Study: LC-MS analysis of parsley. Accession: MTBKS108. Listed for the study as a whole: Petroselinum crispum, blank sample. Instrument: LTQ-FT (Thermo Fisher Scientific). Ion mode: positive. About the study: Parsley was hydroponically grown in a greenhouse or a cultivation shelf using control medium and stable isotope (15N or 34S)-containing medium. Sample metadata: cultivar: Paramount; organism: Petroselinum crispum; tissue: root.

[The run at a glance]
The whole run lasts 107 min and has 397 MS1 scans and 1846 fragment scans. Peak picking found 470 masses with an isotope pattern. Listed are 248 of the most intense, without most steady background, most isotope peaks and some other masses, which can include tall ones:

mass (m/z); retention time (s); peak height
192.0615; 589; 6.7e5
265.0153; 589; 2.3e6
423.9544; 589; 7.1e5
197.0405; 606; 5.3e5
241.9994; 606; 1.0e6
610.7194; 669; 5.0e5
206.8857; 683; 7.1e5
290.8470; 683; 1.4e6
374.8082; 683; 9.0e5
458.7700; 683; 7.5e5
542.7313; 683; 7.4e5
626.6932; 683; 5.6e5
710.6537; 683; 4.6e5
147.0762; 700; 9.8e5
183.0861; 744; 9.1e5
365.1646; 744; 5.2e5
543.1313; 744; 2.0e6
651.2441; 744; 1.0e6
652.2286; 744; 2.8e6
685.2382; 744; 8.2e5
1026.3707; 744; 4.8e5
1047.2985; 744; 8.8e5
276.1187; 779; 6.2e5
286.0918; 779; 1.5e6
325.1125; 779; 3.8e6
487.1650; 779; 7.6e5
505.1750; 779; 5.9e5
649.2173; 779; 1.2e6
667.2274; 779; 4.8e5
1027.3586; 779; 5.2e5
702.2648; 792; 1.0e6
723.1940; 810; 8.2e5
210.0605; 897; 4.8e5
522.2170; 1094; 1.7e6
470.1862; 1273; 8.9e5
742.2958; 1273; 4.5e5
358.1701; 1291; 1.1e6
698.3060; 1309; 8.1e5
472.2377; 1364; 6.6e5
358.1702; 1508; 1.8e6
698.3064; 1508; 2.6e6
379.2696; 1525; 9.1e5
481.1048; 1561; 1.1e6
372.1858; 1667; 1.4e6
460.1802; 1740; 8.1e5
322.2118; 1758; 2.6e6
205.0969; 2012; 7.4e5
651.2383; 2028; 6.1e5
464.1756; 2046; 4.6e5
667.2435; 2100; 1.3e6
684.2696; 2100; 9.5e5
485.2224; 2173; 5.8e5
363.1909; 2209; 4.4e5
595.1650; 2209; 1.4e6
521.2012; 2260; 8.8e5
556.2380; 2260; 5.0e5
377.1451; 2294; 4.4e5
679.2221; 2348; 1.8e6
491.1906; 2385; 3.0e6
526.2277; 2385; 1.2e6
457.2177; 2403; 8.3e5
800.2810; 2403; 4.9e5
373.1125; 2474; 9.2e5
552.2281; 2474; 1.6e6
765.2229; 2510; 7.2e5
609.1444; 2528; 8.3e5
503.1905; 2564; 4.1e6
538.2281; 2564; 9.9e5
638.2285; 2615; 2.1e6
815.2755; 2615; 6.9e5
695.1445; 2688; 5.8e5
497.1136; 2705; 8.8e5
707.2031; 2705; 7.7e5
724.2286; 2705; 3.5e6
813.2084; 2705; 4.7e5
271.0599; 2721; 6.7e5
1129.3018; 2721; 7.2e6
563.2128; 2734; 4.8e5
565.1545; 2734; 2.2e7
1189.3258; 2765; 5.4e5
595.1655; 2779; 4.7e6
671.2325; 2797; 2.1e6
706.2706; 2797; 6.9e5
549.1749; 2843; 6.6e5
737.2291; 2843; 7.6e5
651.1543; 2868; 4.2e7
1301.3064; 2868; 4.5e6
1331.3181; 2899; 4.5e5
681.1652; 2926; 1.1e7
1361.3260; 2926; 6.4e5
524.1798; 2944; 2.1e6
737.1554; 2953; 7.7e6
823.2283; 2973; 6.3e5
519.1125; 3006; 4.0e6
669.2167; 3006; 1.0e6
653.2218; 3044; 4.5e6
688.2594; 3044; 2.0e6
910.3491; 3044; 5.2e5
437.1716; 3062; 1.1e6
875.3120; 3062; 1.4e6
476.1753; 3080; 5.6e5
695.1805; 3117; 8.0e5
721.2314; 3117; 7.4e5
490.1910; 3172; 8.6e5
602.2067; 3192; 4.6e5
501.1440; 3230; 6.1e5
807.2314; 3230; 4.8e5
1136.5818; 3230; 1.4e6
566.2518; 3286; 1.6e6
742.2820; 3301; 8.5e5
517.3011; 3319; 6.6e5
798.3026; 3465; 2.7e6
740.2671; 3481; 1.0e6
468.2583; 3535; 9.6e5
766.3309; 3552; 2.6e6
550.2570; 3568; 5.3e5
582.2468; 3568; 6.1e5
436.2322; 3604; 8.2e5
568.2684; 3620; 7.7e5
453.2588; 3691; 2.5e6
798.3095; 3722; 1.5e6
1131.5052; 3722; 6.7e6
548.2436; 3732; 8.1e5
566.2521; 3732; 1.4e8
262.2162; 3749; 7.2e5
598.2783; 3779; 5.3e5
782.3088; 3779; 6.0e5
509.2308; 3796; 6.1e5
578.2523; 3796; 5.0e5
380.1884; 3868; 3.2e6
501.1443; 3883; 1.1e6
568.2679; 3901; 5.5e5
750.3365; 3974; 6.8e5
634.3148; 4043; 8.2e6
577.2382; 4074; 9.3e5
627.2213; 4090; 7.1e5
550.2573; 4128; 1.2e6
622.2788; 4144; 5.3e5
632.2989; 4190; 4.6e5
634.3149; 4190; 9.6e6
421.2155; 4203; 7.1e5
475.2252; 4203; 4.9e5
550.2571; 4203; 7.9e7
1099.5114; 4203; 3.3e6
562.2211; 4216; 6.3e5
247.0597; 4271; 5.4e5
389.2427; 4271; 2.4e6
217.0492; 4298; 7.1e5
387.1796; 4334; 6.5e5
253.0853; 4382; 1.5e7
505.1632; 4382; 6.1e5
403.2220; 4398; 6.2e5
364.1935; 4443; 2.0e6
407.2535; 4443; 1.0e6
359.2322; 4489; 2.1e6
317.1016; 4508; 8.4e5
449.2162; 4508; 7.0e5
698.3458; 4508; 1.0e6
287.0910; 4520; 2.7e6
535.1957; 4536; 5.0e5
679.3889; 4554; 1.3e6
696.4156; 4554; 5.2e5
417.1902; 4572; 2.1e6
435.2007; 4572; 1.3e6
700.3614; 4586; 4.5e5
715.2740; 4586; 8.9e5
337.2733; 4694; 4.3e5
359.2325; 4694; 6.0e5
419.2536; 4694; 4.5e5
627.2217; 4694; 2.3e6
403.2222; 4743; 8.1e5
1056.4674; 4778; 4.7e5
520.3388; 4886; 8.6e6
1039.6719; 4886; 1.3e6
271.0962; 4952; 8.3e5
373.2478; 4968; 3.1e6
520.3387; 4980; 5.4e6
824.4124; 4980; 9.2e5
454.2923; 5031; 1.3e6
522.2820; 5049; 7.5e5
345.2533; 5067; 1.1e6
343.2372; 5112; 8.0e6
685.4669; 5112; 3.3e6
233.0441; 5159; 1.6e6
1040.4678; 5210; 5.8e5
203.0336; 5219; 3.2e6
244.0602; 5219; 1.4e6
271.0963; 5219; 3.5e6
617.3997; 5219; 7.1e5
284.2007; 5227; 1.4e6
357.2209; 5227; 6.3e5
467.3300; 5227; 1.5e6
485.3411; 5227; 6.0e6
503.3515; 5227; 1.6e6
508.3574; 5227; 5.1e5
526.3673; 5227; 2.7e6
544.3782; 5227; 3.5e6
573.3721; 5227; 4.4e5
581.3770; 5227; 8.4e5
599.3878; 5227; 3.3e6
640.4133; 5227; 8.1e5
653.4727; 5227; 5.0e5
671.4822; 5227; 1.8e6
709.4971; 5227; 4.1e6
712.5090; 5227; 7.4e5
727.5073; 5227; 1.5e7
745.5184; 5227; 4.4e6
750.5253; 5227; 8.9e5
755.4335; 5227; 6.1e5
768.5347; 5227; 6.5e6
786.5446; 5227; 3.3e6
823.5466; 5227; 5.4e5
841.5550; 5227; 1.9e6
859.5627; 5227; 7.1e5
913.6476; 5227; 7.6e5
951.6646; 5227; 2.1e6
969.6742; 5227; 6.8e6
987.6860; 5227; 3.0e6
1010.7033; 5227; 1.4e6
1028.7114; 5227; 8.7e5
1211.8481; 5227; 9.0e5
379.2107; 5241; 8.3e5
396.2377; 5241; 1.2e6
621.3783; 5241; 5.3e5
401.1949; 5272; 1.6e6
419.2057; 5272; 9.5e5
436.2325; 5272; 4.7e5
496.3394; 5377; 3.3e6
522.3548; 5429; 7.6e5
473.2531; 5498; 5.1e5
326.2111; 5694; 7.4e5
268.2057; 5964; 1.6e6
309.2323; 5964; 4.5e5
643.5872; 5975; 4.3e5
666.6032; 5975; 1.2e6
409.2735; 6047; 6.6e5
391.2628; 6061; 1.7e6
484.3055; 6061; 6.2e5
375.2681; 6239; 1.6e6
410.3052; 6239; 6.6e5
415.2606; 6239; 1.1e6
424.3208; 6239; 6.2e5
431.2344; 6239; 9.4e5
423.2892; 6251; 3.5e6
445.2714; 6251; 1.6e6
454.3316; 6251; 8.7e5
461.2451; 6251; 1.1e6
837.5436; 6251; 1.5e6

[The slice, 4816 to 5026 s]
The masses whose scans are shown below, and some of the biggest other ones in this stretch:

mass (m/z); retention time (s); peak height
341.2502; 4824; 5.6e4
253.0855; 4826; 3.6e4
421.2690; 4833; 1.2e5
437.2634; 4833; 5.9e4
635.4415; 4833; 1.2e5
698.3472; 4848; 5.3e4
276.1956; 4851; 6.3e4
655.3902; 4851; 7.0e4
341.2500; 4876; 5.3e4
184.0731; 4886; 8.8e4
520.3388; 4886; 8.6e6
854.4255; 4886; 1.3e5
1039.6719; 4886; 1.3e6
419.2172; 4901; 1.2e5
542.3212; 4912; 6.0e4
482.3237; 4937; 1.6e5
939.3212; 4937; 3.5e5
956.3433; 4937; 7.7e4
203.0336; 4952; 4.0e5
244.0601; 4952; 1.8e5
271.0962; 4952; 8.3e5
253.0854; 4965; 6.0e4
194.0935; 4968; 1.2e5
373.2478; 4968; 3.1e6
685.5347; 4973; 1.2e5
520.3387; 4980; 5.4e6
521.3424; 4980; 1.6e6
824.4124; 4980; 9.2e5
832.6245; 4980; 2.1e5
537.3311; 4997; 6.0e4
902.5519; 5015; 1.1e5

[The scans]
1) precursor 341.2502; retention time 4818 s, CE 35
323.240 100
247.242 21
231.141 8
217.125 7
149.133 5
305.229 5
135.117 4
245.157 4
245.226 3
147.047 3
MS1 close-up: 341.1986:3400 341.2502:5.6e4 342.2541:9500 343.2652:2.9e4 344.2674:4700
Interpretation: Tentative composition C20H37O2S+.
Assigned peaks:
- 149.133 = C11H17+ loss of C9H20O2S
- 217.125 = C11H21O2S+ loss of C9H16
- 231.141 = C12H23O2S+ loss of C8H14
- 247.242 = C18H31+ loss of C2H6O2S
- 305.229 = C20H33S+ loss of 2 H2O
- 323.240 = C20H35OS+ loss of H2O

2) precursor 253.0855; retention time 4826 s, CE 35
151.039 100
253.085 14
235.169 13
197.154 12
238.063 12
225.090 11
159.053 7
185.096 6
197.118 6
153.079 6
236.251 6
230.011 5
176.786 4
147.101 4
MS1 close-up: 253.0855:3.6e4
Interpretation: Tentative composition C16H13O3+.
Assigned peaks:
- 151.039 = C8H7O3+ loss of C8H6
- 225.090 = C15H13O2+ loss of CO
- 238.063 = C15H10O3+•
- 253.085 = C16H13O3+ precursor

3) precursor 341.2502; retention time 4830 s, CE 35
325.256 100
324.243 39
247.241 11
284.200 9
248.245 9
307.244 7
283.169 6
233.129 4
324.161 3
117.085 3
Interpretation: Tentative composition C20H37O2S+. A better scan would help confirm this.

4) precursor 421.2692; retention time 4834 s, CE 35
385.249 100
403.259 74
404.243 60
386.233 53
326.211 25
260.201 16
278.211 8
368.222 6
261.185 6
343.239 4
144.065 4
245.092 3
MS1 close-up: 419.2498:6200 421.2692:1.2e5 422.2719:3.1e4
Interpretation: The ion is C23H37N2O5+.
Assigned peaks:
- 260.201 = C17H26NO+ loss of C6H11NO4
- 261.185 = C17H25O2+ loss of C6H12N2O3
- 278.211 = C17H28NO2+ loss of C6H9NO3
- 326.211 = C21H28NO2+
- 343.239 = C21H31N2O2+ loss of C2H6O3
- 368.222 = C23H30NO3+ loss of 2 H2O + NH3
- 385.249 = C23H33N2O3+ loss of 2 H2O
- 386.233 = C23H32NO4+ loss of H2O + NH3
- 403.259 = C23H35N2O4+ loss of H2O
- 404.243 = C23H34NO5+ loss of NH3

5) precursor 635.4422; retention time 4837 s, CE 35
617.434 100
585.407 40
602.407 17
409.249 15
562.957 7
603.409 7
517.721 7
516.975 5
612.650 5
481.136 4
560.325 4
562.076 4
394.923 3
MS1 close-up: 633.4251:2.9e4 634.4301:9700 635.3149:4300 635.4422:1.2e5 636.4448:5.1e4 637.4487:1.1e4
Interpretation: Tentative composition C39H59N2O5+.
Assigned peaks:
- 409.249 = C25H33N2O3+
- 585.407 = C38H53N2O3+
- 602.407 = C38H54N2O4+•
- 617.434 = C39H57N2O4+ loss of H2O

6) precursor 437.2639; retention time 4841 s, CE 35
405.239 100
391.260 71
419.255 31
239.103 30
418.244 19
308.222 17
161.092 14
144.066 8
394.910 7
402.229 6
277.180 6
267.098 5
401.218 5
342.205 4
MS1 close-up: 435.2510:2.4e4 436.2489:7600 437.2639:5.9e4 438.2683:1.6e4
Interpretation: Tentative composition C23H37N2O6+.
Assigned peaks:
- 144.066 = C6H10NO3+
- 161.092 = C6H13N2O3+
- 239.103 = C11H15N2O4+ loss of C12H22O2
- 267.098 = C12H15N2O5+ loss of C11H22O
- 277.180 = C17H25O3+ loss of C6H12N2O3
- 308.222 = C18H30NO3+ loss of C5H7NO3
- 342.205 = C21H28NO3+
- 391.260 = C22H35N2O4+ loss of CH2O2
- 402.229 = C23H32NO5+ loss of H2O + NH3
- 405.239 = C22H33N2O5+ loss of CH4O
- 419.255 = C23H35N2O5+ loss of H2O

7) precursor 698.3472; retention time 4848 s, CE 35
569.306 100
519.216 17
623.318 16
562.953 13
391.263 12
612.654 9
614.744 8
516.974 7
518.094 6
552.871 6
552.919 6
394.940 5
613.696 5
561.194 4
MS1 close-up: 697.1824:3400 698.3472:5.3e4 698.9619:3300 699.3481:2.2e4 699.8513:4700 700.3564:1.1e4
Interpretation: Precursor loses C5H7NO3 to 569.306. Formula candidates: C45H48NO6+, score 0.16. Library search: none.

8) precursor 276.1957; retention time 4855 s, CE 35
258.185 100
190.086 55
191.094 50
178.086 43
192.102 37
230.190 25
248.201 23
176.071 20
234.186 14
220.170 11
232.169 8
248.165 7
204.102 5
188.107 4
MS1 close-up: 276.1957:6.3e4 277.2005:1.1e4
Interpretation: Likely formula C17H25NO2 ([M+H]+, ion C17H26NO2+).
Assigned peaks:
- 176.071 = C10H10NO2+ loss of C7H16
- 178.086 = C10H12NO2+ loss of C7H14
- 188.107 = C12H14NO+ loss of C5H12O
- 190.086 = C11H12NO2+ loss of C6H14
- 191.094 = C11H13NO2+•
- 192.102 = C11H14NO2+ loss of C6H12
- 204.102 = C12H14NO2+ loss of C5H12
- 220.170 = C14H22NO+ loss of C3H4O
- 230.190 = C16H24N+ loss of CH2O2
- 232.169 = C15H22NO+ loss of C2H4O
- 234.186 = C15H24NO+ loss of C2H2O
- 248.165 = C15H22NO2+ loss of C2H4
- 248.201 = C16H26NO+ loss of CO
- 258.185 = C17H24NO+ loss of H2O

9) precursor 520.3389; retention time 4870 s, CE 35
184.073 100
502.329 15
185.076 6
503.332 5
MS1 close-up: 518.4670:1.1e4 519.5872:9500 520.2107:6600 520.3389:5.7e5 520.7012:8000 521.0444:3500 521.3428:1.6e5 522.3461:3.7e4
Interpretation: Likely the lipid LPC 18:2 (C26H50NO7P, [M+H]+).
Assigned peaks:
- 184.073 = C5H15NO4P+
- 502.329 = C26H49NO6P+ loss of H2O

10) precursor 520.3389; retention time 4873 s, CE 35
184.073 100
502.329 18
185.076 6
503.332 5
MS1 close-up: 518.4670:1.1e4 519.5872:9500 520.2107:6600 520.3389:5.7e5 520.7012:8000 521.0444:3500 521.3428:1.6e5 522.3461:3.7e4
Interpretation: Likely the lipid LPC 18:2 (C26H50NO7P, [M+H]+).
Assigned peaks:
- 184.073 = C5H15NO4P+
- 502.329 = C26H49NO6P+ loss of H2O

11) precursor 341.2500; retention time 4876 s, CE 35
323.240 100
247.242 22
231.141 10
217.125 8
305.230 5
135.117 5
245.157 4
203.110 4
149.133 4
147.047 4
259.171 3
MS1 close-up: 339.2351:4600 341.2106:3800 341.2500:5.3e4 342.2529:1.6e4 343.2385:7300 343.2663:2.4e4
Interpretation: Likely formula C20H36O2S ([M+H]+, ion C20H37O2S+).
Structure candidates for C20H36O2S [M+H]+, most likely first:
- 2-[(9Z,12Z)-octadeca-9,12-dienyl]sulfanylacetic acid, CCCCCC=CCC=CCCCCCCCCSCC(=O)O, p=18%
- none of these, p=82%
Assigned peaks:
- 135.117 = C10H15+
- 217.125 = C11H21O2S+ loss of C9H16
- 231.141 = C12H23O2S+ loss of C8H14
- 245.157 = C13H25O2S+ loss of C7H12
- 247.242 = C18H31+ loss of C2H6O2S
- 305.230 = C20H33S+ loss of 2 H2O
- 323.240 = C20H35OS+ loss of H2O

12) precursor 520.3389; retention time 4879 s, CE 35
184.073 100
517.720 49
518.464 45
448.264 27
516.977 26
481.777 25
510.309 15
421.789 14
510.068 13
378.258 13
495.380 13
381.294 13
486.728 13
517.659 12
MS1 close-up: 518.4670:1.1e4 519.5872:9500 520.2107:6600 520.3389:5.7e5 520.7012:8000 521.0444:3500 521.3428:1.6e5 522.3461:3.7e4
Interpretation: Tentative composition C26H51NO7P+. Some main peaks are unassigned, so the spectrum may be mixed.

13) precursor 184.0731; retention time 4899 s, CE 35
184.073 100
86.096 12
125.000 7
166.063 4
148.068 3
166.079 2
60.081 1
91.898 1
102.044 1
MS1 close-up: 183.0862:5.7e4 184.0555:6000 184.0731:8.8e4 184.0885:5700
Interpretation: This mass peaks at the same time as that of scan 9, which has this ion among its fragments, so it may be a piece formed before the scan. Without that clue: The ion is C5H15NO4P+. Class: Organonitrogen compounds.
Assigned peaks:
- 60.081 = C3H10N+ loss of C2H5O4P
- 86.096 = C5H12N+ loss of H3PO4
- 125.000 = C2H6O4P+ loss of C3H9N
- 166.063 = C5H13NO3P+ loss of H2O
- 184.073 = C5H15NO4P+ precursor

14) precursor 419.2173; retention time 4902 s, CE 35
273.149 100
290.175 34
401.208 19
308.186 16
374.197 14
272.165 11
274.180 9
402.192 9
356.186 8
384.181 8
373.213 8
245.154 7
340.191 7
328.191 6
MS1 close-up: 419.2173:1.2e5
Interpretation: The ion is C22H31N2O6+.
Assigned peaks:
- 245.154 = C16H21O2+ loss of C6H10N2O4
- 272.165 = C17H22NO2+ loss of C5H9NO4
- 273.149 = C17H21O3+ loss of C5H10N2O3
- 274.180 = C17H24NO2+ loss of C5H7NO4
- 290.175 = C17H24NO3+ loss of C5H7NO3
- 308.186 = C17H26NO4+ loss of C5H5NO2
- 328.191 = C20H26NO3+ loss of C2H5NO3
- 340.191 = C21H26NO3+ loss of CH5NO3
- 356.186 = C21H26NO4+ loss of CH5NO2
- 373.213 = C21H29N2O4+ loss of CH2O2
- 374.197 = C21H28NO5+ loss of CH3NO
- 384.181 = C22H26NO5+ loss of H2O + NH3
- 401.208 = C22H29N2O5+ loss of H2O
- 402.192 = C22H28NO6+ loss of NH3

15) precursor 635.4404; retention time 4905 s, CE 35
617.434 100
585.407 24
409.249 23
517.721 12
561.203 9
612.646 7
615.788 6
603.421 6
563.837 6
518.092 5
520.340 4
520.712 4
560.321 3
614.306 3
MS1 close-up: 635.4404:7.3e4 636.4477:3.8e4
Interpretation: Tentative composition C39H59N2O5+.
Assigned peaks:
- 409.249 = C25H33N2O3+
- 520.340 = C33H46NO4+ loss of C6H13NO
- 585.407 = C38H53N2O3+
- 617.434 = C39H57N2O4+ loss of H2O

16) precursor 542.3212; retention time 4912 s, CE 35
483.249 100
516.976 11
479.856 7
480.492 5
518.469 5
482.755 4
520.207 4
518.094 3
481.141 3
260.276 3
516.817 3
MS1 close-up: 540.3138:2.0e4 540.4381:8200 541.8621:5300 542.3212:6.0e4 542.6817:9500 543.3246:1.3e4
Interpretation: Tentatively the lipid LPC 18:2 (C26H50NO7P, [M+Na]+). This ion alone may not settle the call.
Assigned peaks:
- 483.249 = C23H41NaO7P+ loss of C3H9N

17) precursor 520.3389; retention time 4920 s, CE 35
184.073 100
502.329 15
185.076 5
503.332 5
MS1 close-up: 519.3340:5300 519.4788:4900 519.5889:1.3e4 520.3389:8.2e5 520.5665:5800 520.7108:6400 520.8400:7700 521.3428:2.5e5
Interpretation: Likely the lipid LPC 18:2 (C26H50NO7P, [M+H]+).
Assigned peaks:
- 184.073 = C5H15NO4P+
- 502.329 = C26H49NO6P+ loss of H2O

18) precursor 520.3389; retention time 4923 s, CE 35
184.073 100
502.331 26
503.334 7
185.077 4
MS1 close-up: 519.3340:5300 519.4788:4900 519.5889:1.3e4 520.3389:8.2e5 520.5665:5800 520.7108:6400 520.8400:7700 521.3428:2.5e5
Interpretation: Likely the lipid LPC 18:2 (C26H50NO7P, [M+H]+).
Assigned peaks:
- 184.073 = C5H15NO4P+
- 502.331 = C26H49NO6P+ loss of H2O

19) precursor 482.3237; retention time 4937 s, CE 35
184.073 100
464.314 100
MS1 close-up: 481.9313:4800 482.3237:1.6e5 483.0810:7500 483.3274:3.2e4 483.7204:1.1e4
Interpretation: Precursor loses H2O to 464.314. Formula candidates: C23H49NO7P+, score 0.85; C28H45NNaO4+, score 0.14. If right, neutral C23H48NO7P, [M+H]+. If C23H49NO7P+: peaks explained: 464.314 C23H47NO6P+, 184.073 C5H15NO4P+. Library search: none.

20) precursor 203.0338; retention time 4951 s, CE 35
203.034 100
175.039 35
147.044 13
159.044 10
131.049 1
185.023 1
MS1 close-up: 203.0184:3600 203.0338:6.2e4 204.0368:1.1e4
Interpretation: Likely formula C11H6O4 ([M+H]+, ion C11H7O4+). Class: Coumarins and derivatives.
Structure candidates for C11H6O4 [M+H]+, most likely first:
- Xanthotoxol, O=c1ccc2cc3ccoc3c(O)c2o1, p=17%
- Bergaptol, O=c1ccc2c(O)c3ccoc3cc2o1, p=7%
- Isobergaptol, O=c1ccc2c(O)cc3occc3c2o1, p=6%
- O=c1ccc2cc3c(cc2o1)OC1OC31, p=6%
- none of these, p=64%
Assigned peaks:
- 131.049 = C9H7O+ loss of C2O3
- 147.044 = C9H7O2+ loss of C2O2
- 159.044 = C10H7O2+ loss of CO2
- 175.039 = C10H7O3+ loss of CO
- 203.034 = C11H7O4+ precursor

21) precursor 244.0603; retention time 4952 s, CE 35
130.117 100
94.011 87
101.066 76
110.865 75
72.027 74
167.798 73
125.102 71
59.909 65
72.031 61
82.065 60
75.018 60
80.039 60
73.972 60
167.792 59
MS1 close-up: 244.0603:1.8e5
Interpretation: The ion is C13H10NO4+. This ion alone may not settle the call. Some main peaks are unassigned, so the spectrum may be mixed.

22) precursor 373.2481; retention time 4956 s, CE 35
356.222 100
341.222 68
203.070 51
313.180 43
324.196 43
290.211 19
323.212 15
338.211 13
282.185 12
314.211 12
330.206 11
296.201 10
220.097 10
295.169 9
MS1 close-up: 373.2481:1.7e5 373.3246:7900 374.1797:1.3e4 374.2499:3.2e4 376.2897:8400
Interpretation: Likely formula C22H32N2O3 ([M+H]+, ion C22H33N2O3+).
Assigned peaks:
- 203.070 = C12H11O3+ loss of C10H22N2
- 220.097 = C12H14NO3+ loss of C10H19N
- 282.185 = C19H24NO+ loss of C3H9NO2
- 290.211 = C18H28NO2+ loss of C4H5NO
- 295.169 = C20H23O2+
- 296.201 = C20H26NO+ loss of C2H7NO2
- 313.180 = C20H25O3+ loss of C2H8N2
- 314.211 = C20H28NO2+ loss of C2H5NO
- 323.212 = C21H27N2O+
- 324.196 = C21H26NO2+
- 330.206 = C20H28NO3+ loss of C2H5N
- 338.211 = C22H28NO2+ loss of H2O + NH3
- 341.222 = C21H29N2O2+ loss of CH4O
- 356.222 = C22H30NO3+ loss of NH3

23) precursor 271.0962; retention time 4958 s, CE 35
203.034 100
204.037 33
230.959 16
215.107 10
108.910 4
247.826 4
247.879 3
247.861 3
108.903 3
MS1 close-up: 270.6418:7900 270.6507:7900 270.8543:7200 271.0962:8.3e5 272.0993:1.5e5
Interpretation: Tentative composition C16H15O4+. Class: Coumarins and derivatives.
Structure candidates for C16H14O4 [M+H]+, most likely first:
- isoimperatorin, CC(C)=CCOc1c2ccoc2cc2oc(=O)ccc12, p=24%
- Imperatorin, CC(C)=CCOc1c2occc2cc2ccc(=O)oc12, p=16%
- Heratomin, CC(C)=CCOc1cc2ccc(=O)oc2c2ccoc12, p=5%
- none of these, p=55%
Assigned peaks:
- 203.034 = C11H7O4+ loss of C5H8
- 215.107 = C14H15O2+ loss of C2O2

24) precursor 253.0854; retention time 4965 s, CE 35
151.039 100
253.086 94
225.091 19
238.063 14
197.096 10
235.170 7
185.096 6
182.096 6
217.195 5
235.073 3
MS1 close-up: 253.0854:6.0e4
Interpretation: Precursor loses CO to 225.091. Formula candidates: C16H13O3+, score 0.93. If C16H13O3+: assigned ions: 225.091 C15H13O2+, 197.096 C14H13O+, 151.039 C8H7O3+. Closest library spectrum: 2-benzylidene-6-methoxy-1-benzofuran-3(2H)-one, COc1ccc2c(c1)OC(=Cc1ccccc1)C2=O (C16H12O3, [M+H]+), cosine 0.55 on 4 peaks; too weak to name it.

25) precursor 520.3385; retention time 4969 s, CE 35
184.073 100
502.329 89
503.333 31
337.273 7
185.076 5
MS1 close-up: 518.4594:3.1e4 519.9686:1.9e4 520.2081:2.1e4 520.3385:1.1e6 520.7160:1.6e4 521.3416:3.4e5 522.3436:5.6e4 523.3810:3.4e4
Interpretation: Likely formula C26H50NO7P ([M+H]+, ion C26H51NO7P+). Class: Glycerophospholipids.
Assigned peaks:
- 184.073 = C5H15NO4P+
- 337.273 = C21H37O3+ loss of C5H14NO4P
- 502.329 = C26H49NO6P+ loss of H2O

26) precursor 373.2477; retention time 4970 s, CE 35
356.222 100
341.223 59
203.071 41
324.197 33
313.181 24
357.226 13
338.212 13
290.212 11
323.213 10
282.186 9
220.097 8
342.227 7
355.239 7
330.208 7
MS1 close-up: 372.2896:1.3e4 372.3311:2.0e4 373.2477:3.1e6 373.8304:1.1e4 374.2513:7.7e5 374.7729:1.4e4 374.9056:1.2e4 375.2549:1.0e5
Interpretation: Likely formula C22H32N2O3 ([M+H]+, ion C22H33N2O3+).
Assigned peaks:
- 203.071 = C12H11O3+ loss of C10H22N2
- 220.097 = C12H14NO3+ loss of C10H19N
- 282.186 = C19H24NO+ loss of C3H9NO2
- 290.212 = C18H28NO2+ loss of C4H5NO
- 313.181 = C20H25O3+ loss of C2H8N2
- 323.213 = C21H27N2O+
- 324.197 = C21H26NO2+
- 330.208 = C20H28NO3+ loss of C2H5N
- 338.212 = C22H28NO2+ loss of H2O + NH3
- 341.223 = C21H29N2O2+ loss of CH4O
- 355.239 = C22H31N2O2+ loss of H2O
- 356.222 = C22H30NO3+ loss of NH3

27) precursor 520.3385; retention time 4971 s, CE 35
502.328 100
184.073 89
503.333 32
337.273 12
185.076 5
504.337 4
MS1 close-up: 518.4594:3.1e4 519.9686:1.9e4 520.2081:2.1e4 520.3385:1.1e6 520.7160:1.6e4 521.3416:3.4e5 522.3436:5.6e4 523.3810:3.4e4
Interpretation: Likely formula C26H50NO7P ([M+H]+, ion C26H51NO7P+). Class: Glycerophospholipids.
Assigned peaks:
- 184.073 = C5H15NO4P+
- 337.273 = C21H37O3+ loss of C5H14NO4P
- 502.328 = C26H49NO6P+ loss of H2O

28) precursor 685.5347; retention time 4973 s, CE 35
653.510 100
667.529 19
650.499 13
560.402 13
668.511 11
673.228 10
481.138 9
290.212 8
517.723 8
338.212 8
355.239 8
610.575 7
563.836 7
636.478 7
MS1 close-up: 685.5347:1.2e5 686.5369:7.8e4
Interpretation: Precursor loses CH4O to 653.510, H2O + NH3 to 650.499. Formula candidates: C38H73N2O8+, score 0.30. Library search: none.

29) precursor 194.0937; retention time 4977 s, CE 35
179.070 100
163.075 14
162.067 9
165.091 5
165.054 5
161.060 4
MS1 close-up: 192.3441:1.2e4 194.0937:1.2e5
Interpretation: Probably not a sample metabolite as such: calcium adduct ion, CaC5H18N2O3+.

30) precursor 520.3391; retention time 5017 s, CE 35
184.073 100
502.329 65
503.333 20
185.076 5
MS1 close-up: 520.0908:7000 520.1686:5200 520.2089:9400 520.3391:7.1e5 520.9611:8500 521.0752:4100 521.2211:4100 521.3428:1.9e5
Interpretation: Likely formula C26H50NO7P ([M+H]+, ion C26H51NO7P+). Class: Glycerophospholipids.
Assigned peaks:
- 184.073 = C5H15NO4P+
- 502.329 = C26H49NO6P+ loss of H2O

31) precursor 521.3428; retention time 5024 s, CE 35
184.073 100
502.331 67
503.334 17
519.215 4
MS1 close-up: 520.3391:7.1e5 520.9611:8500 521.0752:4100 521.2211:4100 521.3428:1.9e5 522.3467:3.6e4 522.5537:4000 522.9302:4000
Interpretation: Likely the lipid LPC 18:2 (C26H50NO7P, [M+H]+). What was isolated is the M+1 isotope of that ion.

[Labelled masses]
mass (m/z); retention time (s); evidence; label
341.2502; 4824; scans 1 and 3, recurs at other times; tentatively C20H37O2S+ (perhaps background, or a peak's tail)
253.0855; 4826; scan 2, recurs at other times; tentatively C16H13O3+ (perhaps background, or a peak's tail)
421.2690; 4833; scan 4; C23H37N2O5+
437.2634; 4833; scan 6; tentatively C23H37N2O6+
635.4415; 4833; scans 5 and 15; tentatively C39H59N2O5+
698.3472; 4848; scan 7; unassigned
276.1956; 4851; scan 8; probably C17H25NO2 [M+H]+
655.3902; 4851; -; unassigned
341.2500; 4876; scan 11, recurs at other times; probably C20H36O2S [M+H]+ (perhaps background, or a peak's tail)
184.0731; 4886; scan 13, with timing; C5H15NO4P+, probably an in-source fragment of the molecule that gives 520.3388 (likely LPC 18:2)
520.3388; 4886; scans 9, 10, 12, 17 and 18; likely LPC 18:2, C26H50NO7P [M+H]+
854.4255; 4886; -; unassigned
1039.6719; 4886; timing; probably [2M+H]+ of the molecule that gives 520.3388 (likely LPC 18:2)
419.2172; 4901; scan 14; C22H31N2O6+
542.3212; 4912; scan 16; tentatively LPC 18:2, C26H50NO7P [M+Na]+
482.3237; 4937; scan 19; unassigned
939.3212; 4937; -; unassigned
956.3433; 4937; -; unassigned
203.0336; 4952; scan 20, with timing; C11H7O4+, probably an in-source fragment of the molecule that gives 271.0962 (tentatively C16H15O4+)
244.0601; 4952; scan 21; probably C13H10NO4+ (the spectrum may be mixed)
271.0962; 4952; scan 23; tentatively C16H15O4+
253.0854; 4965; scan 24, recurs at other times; unassigned (perhaps background, or a peak's tail)
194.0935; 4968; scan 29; probably a calcium adduct ion
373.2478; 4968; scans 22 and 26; probably C22H32N2O3 [M+H]+
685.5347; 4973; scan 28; unassigned
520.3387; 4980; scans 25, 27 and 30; probably C26H50NO7P [M+H]+
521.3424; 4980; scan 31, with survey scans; probably an isotope peak of 520.3387
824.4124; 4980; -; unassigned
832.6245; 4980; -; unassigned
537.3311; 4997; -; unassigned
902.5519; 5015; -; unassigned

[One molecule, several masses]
- At 4886 s, 3 masses probably come from one molecule, likely LPC 18:2 (C26H50NO7P): 520.3388 [M+H]+, 1039.6719 [2M+H]+ and 184.0731 fragment.